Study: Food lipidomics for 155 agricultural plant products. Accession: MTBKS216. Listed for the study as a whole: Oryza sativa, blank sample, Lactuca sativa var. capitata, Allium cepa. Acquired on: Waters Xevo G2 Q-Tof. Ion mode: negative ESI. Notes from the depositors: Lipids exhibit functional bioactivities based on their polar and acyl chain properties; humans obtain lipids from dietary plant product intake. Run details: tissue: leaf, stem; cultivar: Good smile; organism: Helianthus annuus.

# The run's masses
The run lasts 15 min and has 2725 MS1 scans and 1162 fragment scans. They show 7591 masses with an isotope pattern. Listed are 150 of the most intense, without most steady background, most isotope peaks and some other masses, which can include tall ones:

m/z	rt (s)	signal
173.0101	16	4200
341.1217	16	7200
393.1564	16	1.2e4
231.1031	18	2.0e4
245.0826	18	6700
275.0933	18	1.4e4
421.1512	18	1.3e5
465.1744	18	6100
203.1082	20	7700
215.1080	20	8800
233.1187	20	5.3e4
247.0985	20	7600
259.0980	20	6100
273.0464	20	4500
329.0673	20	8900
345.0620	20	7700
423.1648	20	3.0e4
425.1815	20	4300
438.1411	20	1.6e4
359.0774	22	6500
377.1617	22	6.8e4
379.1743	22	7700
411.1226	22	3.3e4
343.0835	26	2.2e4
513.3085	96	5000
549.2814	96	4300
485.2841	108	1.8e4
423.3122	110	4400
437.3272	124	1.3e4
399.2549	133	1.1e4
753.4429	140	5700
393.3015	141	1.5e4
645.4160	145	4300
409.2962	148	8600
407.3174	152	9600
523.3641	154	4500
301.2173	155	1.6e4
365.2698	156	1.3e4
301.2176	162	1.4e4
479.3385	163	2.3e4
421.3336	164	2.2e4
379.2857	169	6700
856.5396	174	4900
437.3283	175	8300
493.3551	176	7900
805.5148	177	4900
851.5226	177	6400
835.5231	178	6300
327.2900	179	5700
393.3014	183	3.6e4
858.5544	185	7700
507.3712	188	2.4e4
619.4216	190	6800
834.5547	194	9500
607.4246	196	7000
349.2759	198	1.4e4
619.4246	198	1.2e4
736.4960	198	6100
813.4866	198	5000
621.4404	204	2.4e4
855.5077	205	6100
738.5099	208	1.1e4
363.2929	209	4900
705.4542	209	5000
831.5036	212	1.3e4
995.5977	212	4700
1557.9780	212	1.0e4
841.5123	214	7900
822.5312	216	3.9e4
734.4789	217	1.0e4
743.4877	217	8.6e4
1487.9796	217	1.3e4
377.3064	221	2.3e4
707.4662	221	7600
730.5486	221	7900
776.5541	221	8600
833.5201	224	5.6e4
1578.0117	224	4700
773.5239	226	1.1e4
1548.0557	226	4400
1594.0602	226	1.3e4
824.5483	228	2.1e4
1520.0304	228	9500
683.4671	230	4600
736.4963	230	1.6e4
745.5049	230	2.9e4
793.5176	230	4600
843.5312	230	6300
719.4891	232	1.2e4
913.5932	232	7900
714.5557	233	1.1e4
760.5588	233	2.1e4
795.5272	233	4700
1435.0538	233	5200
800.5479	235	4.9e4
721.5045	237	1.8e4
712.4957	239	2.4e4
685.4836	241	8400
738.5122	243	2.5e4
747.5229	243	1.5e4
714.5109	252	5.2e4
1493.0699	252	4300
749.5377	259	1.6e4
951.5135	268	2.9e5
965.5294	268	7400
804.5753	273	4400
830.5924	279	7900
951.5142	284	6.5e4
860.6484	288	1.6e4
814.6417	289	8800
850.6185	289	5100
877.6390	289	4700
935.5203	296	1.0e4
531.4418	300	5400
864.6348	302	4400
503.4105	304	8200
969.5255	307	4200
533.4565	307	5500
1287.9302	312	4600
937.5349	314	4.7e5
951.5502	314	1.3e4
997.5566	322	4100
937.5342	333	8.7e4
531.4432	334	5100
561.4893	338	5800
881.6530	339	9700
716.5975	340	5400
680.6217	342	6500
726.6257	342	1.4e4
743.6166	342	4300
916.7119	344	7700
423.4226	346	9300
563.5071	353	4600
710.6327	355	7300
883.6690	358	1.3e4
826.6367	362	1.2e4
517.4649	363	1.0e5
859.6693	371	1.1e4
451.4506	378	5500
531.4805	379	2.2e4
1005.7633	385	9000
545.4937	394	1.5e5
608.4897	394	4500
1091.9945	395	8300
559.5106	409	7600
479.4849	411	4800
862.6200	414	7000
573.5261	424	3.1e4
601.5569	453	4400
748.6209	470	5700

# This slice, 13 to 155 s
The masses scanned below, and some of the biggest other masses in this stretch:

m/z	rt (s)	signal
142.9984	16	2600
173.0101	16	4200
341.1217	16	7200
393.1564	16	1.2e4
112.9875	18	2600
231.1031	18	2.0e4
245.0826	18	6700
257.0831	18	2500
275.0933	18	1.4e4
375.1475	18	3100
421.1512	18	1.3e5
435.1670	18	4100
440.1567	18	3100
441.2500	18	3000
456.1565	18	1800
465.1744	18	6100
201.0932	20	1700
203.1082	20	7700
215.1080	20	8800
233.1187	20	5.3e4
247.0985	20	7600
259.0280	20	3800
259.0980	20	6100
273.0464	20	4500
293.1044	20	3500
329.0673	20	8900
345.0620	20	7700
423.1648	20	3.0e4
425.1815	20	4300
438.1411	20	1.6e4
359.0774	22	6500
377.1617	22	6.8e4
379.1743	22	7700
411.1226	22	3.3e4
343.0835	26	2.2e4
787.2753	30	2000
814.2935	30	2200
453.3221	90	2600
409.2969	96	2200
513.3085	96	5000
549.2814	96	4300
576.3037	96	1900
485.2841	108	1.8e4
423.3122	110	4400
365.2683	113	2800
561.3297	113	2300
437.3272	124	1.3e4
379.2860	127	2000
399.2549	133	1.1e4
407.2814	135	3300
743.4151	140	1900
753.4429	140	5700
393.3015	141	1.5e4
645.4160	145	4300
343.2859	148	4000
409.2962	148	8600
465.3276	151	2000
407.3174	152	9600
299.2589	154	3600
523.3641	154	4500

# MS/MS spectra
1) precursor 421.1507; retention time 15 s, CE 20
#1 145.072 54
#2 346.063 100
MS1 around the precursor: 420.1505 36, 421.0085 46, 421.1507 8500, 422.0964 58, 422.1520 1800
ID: Tentative composition C21H25O9-. A better scan would help confirm this. Some main peaks are unassigned, so the spectrum may be mixed.

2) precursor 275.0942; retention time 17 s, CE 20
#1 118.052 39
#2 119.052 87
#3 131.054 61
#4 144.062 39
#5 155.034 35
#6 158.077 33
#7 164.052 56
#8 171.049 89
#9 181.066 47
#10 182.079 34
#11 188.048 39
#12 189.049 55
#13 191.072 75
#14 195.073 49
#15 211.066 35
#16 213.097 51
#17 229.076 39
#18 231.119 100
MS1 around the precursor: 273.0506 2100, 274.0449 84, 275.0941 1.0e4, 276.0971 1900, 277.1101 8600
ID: Tentative composition C15H15O5-. Some main peaks are unassigned, so the spectrum may be mixed.

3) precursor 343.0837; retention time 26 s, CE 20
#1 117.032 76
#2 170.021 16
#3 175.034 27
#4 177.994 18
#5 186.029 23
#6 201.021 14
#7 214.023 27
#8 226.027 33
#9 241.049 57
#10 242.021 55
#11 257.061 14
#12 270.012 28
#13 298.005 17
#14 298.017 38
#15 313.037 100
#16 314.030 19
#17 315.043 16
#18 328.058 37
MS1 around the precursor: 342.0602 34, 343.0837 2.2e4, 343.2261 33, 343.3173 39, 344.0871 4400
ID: Composition C18H15O7-; not identified further. Class: Flavonoids.
Annotated peaks: 313.037 C16H9O7- | 241.049 C14H9O4-

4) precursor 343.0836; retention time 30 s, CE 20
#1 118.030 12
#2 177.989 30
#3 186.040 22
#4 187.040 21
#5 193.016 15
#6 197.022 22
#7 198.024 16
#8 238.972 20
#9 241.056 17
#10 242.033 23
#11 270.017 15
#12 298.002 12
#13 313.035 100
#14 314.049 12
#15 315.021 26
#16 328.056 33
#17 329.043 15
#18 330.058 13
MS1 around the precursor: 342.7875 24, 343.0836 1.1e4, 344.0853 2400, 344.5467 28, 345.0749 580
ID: Composition C18H15O7-; not identified further. Class: Flavonoids.
Annotated peaks: 313.035 C16H9O7- | 193.016 C9H5O5- | 187.040 C11H7O3-

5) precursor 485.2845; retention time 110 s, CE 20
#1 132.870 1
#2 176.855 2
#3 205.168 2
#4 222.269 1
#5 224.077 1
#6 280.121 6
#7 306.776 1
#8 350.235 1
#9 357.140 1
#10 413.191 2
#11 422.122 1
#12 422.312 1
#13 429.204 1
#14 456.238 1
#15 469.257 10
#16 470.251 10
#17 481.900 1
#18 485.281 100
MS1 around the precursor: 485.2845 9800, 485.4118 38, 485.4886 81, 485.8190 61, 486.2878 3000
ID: Tentative composition C29H42O4P-. A better scan would help confirm this.

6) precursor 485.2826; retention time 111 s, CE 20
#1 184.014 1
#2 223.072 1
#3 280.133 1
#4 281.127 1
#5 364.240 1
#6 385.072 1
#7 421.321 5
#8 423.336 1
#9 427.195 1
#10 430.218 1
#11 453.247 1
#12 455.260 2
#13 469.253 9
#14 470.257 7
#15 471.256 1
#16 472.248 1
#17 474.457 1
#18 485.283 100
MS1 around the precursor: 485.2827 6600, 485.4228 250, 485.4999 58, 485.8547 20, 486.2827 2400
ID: Tentatively CC(C)(C)c1cc2c(c(C(C)(C)C)c1)OP(=O)(O)Oc1c(cc(C(C)(C)C)cc1C(C)(C)C)C2 (C29H43O4P, [M-H]-). A better scan would help confirm this.
Annotated peaks: 485.283 C29H42O4P- precursor | 469.253 C28H38O4P-
Candidates for C29H43O4P [M-H]-, with the chance of each: CC(C)(C)c1cc2c(c(C(C)(C)C)c1)OP(=O)(O)Oc1c(cc(C(C)(C)C)cc1C(C)(C)C)C2 (0.58) | not listed (0.42)

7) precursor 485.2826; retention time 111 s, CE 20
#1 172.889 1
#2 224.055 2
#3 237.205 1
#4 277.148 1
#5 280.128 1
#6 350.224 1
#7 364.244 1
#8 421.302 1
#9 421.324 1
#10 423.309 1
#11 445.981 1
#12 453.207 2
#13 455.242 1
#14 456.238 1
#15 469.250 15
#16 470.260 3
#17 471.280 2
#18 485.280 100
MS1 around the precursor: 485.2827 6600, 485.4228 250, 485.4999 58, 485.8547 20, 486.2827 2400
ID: Tentatively CC(C)(C)c1cc2c(c(C(C)(C)C)c1)OP(=O)(O)Oc1c(cc(C(C)(C)C)cc1C(C)(C)C)C2 (C29H43O4P, [M-H]-). A better scan would help confirm this.
Annotated peaks: 485.280 C29H42O4P- precursor | 469.250 C28H38O4P-
Candidates for C29H43O4P [M-H]-, with the chance of each: CC(C)(C)c1cc2c(c(C(C)(C)C)c1)OP(=O)(O)Oc1c(cc(C(C)(C)C)cc1C(C)(C)C)C2 (0.58) | not listed (0.42)

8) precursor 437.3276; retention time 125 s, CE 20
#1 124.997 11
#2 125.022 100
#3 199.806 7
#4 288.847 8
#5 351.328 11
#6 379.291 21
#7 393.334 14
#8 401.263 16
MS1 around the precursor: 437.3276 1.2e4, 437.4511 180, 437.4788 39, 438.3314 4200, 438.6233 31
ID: Neutral losses: CO2 to 393.334, C3H2O3 to 351.328.

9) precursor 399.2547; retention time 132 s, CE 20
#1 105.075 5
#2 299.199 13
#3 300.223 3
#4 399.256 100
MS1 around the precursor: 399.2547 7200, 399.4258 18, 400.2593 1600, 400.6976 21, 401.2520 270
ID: Tentative composition C25H35O4-.
Annotated peaks: 399.256 C25H35O4- precursor | 299.199 C20H27O2-

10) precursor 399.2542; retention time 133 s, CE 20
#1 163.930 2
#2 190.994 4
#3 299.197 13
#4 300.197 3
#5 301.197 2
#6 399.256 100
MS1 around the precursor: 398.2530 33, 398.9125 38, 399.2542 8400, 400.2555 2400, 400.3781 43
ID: Tentative composition C25H35O4-. A better scan would help confirm this.

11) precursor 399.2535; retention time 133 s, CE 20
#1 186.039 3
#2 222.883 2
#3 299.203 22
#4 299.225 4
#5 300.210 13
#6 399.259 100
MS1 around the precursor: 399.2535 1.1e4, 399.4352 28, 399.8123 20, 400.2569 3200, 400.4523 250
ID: Candidate ion formulas, none certain: C25H35O4-, score 0.43.

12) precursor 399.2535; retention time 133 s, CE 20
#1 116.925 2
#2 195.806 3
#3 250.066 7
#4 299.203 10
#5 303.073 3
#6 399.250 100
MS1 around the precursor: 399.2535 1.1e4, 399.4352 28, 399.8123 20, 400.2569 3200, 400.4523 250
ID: Composition C25H35O4-; not identified further. A better scan would help confirm this.

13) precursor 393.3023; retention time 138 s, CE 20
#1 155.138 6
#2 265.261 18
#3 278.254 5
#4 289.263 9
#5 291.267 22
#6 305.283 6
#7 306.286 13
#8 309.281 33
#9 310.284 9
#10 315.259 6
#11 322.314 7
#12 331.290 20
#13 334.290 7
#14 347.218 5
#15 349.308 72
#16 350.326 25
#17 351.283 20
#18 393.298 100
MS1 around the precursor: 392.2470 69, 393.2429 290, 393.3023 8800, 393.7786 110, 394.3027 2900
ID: Tentative composition C24H41O4-.
Annotated peaks: 393.298 C24H41O4- precursor | 349.308 C23H41O2- | 309.281 C20H37O2- | 305.283 C21H37O- | 291.267 C20H35O-

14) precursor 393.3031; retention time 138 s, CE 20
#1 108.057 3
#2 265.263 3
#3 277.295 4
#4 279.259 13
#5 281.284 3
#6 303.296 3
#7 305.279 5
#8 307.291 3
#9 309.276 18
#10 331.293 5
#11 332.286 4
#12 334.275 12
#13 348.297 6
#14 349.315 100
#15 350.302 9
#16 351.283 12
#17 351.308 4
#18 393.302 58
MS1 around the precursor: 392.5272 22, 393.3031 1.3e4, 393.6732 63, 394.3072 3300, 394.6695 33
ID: Composition C24H41O4-; not identified further. A better scan would help confirm this.

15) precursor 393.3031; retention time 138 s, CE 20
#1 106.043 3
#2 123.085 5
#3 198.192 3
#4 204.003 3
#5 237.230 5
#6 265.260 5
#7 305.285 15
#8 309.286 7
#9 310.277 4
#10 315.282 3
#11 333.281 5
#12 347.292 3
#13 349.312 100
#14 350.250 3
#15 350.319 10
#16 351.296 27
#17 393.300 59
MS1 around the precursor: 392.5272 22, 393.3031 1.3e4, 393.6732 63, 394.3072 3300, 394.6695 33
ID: Tentative composition C24H41O4-. A better scan would help confirm this.
Annotated peaks: 393.300 C24H41O4- precursor | 349.312 C23H41O2- | 333.281 C22H37O2- | 305.285 C21H37O-

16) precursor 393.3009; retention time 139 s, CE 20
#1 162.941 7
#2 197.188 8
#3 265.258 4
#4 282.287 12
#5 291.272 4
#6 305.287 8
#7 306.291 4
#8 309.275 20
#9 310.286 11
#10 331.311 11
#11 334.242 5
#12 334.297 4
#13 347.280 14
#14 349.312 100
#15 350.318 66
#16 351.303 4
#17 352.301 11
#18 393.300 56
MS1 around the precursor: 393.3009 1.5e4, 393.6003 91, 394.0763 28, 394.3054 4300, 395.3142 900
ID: Composition C24H41O4-; not identified further. A better scan would help confirm this.

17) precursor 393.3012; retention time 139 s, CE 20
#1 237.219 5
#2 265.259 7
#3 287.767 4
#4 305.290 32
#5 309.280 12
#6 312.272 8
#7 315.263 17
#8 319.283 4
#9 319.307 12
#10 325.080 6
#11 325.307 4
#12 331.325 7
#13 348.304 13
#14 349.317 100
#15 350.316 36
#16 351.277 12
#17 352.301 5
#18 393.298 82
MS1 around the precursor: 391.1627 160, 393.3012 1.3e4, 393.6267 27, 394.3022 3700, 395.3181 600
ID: Composition C24H41O4-; not identified further. A better scan would help confirm this.

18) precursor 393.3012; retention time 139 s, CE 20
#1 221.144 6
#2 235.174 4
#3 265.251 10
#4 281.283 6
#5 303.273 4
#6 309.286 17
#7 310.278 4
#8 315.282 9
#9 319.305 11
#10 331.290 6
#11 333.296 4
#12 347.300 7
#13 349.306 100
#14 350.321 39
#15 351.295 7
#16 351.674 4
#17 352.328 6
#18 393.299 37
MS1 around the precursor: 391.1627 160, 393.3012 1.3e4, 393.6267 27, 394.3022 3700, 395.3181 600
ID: Composition C24H41O4-; not identified further. A better scan would help confirm this.

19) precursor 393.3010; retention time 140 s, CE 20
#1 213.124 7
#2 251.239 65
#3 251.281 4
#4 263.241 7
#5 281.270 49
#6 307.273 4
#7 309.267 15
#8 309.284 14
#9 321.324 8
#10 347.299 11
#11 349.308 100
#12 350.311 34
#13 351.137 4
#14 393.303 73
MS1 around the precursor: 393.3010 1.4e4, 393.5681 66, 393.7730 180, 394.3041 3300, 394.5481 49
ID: Composition C24H41O4-; not identified further. A better scan would help confirm this.
Annotated peaks: 393.303 C24H41O4- precursor | 349.308 C23H41O2- | 251.239 C17H31O-

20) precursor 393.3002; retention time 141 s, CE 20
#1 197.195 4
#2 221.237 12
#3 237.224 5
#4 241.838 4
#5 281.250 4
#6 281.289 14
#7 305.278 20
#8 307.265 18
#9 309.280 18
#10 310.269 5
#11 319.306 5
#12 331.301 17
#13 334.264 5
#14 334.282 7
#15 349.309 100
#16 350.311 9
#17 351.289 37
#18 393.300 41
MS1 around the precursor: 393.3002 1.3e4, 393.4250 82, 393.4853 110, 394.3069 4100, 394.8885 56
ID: Composition C24H41O4-; not identified further.
Annotated peaks: 393.300 C24H41O4- precursor | 351.289 C22H39O3- | 349.309 C23H41O2- | 331.301 C23H39O- | 309.280 C20H37O2- | 307.265 C20H35O2- | 237.224 C16H29O-

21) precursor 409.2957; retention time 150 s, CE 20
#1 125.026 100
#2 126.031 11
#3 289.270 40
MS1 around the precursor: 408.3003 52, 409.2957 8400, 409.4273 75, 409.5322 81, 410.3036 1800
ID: Tentative composition C24H41O5-. A better scan would help confirm this. Some main peaks are unassigned, so the spectrum may be mixed.

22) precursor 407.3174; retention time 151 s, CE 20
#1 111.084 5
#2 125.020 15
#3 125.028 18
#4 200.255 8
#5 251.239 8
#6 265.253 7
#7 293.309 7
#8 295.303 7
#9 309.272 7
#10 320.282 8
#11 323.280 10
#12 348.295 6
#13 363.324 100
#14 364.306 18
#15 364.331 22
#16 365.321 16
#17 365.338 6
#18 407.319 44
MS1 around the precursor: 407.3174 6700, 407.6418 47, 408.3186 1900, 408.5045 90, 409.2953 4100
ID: Tentative composition C25H43O4-. A better scan would help confirm this.
Annotated peaks: 407.319 C25H43O4- precursor | 363.324 C24H43O2- | 265.253 C18H33O- | 251.239 C17H31O-

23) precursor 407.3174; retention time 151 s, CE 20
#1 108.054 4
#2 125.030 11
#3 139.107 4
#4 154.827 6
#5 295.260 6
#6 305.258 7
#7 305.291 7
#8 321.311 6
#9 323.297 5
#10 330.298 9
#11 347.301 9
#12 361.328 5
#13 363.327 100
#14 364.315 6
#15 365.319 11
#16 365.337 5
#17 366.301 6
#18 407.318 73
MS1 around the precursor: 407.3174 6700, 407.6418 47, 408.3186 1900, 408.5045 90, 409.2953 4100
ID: Tentative composition C25H43O4-. A better scan would help confirm this.
Annotated peaks: 407.318 C25H43O4- precursor | 363.327 C24H43O2- | 323.297 C21H39O2-

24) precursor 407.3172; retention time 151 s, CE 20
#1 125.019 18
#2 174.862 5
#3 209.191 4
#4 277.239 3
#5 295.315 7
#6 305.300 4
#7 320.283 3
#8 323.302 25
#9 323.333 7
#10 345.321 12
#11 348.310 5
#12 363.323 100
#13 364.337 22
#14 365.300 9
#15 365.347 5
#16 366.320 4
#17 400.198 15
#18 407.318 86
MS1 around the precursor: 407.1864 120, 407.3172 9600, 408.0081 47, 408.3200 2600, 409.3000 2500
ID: Tentative composition C25H43O4-.
Annotated peaks: 407.318 C25H43O4- precursor | 363.323 C24H43O2- | 323.333 C22H43O-

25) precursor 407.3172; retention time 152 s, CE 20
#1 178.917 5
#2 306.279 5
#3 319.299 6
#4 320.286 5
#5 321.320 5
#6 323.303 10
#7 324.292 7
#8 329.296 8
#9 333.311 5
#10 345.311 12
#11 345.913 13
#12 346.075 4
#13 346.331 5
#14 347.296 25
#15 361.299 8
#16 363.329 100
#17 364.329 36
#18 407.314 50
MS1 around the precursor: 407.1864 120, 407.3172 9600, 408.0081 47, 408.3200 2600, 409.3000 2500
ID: Tentative composition C25H43O4-.
Annotated peaks: 407.314 C25H43O4- precursor | 363.329 C24H43O2- | 347.296 C23H39O2- | 319.299 C22H39O-

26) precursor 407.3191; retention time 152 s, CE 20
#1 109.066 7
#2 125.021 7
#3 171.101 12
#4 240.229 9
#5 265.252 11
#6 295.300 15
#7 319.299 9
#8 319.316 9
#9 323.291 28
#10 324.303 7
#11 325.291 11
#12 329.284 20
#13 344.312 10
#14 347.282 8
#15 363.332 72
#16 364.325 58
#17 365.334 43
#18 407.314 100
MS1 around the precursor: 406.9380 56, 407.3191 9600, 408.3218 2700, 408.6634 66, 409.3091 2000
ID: Tentative composition C25H43O4-. A better scan would help confirm this.

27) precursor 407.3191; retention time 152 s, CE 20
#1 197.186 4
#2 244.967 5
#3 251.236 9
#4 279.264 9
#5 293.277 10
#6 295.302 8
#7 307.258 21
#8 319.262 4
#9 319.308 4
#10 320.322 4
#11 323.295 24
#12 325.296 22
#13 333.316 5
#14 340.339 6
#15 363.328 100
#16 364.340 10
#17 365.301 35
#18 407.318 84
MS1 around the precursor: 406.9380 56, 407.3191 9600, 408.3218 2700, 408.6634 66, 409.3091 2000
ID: Tentative composition C25H43O4-. A better scan would help confirm this.
Annotated peaks: 407.318 C25H43O4- precursor | 363.328 C24H43O2- | 333.316 C23H41O- | 323.295 C21H39O2- | 319.262 C21H35O2- | 295.302 C20H39O- | 251.236 C17H31O-

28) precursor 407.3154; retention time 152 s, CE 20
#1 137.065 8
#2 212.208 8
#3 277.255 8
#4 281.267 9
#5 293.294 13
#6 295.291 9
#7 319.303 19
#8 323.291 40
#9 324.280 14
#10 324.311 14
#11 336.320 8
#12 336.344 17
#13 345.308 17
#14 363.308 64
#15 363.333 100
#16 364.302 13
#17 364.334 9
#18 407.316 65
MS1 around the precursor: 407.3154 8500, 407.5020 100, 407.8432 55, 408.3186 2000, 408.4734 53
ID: Tentative composition C25H43O4-. A better scan would help confirm this. Some main peaks are unassigned, so the spectrum may be mixed.

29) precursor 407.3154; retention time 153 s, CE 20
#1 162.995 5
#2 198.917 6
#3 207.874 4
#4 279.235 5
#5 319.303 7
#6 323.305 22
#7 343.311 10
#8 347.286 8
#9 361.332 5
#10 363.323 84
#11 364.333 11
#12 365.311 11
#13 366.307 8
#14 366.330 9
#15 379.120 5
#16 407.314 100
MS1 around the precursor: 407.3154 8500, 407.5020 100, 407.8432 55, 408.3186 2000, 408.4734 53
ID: Tentative composition C25H43O4-. A better scan would help confirm this.
Annotated peaks: 407.314 C25H43O4- precursor | 363.323 C24H43O2- | 279.235 C18H31O2-

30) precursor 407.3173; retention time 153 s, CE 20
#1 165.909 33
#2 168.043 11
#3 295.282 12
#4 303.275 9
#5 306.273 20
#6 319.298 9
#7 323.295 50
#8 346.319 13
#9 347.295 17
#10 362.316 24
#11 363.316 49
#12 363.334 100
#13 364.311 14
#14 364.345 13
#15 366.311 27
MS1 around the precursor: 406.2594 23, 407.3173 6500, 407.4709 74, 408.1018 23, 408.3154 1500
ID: Tentative composition C25H43O4-. A better scan would help confirm this. Some main peaks are unassigned, so the spectrum may be mixed.

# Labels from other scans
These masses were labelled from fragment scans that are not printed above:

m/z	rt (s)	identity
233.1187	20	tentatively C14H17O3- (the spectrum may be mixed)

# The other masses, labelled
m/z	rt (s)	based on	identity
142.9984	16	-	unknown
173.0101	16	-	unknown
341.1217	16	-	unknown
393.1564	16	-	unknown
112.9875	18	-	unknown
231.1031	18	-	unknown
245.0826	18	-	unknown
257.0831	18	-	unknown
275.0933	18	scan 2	tentatively C15H15O5- (the spectrum may be mixed)
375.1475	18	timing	probably [M-H]- of the molecule that gives 421.1512 (tentatively C20H24O7)
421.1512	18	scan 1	tentatively C21H25O9- (the spectrum may be mixed), which with 375.1475 and 438.1411 fits [M+HCOO]- of C20H24O7
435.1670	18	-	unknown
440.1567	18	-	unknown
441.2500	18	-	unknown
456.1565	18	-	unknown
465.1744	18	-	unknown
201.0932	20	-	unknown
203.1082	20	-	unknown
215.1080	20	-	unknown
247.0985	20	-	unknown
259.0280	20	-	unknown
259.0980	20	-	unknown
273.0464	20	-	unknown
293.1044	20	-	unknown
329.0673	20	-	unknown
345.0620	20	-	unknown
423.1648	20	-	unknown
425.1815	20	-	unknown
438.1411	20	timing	probably [M+NO3]- of the molecule that gives 421.1512 (tentatively C20H24O7)
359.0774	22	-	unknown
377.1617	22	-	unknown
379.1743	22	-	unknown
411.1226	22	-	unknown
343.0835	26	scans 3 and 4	C18H15O7-
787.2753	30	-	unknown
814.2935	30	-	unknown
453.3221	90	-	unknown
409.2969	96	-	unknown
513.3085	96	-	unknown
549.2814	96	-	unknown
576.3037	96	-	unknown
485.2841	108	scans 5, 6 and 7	tentatively CC(C)(C)c1cc2c(c(C(C)(C)C)c1)OP(=O)(O)Oc1c(cc(C(C)(C)C)cc1C(C)(C)C)C2, C29H43O4P [M-H]-, usually a lab contaminant
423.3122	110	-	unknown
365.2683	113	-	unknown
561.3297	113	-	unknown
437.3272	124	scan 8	unknown
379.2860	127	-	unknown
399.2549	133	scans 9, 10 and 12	tentatively C25H35O4-
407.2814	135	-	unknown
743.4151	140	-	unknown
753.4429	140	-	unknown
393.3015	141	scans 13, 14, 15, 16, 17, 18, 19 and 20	tentatively C24H41O4-
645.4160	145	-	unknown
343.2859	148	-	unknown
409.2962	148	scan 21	tentatively C24H41O5- (the spectrum may be mixed)
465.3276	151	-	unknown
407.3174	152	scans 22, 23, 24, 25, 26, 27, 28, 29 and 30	tentatively C25H43O4-
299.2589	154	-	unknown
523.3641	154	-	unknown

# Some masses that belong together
- At 18 s, 3 masses probably come from one molecule, C20H24O7: 421.1512 [M+HCOO]-, 375.1475 [M-H]- and 438.1411 [M+NO3]-.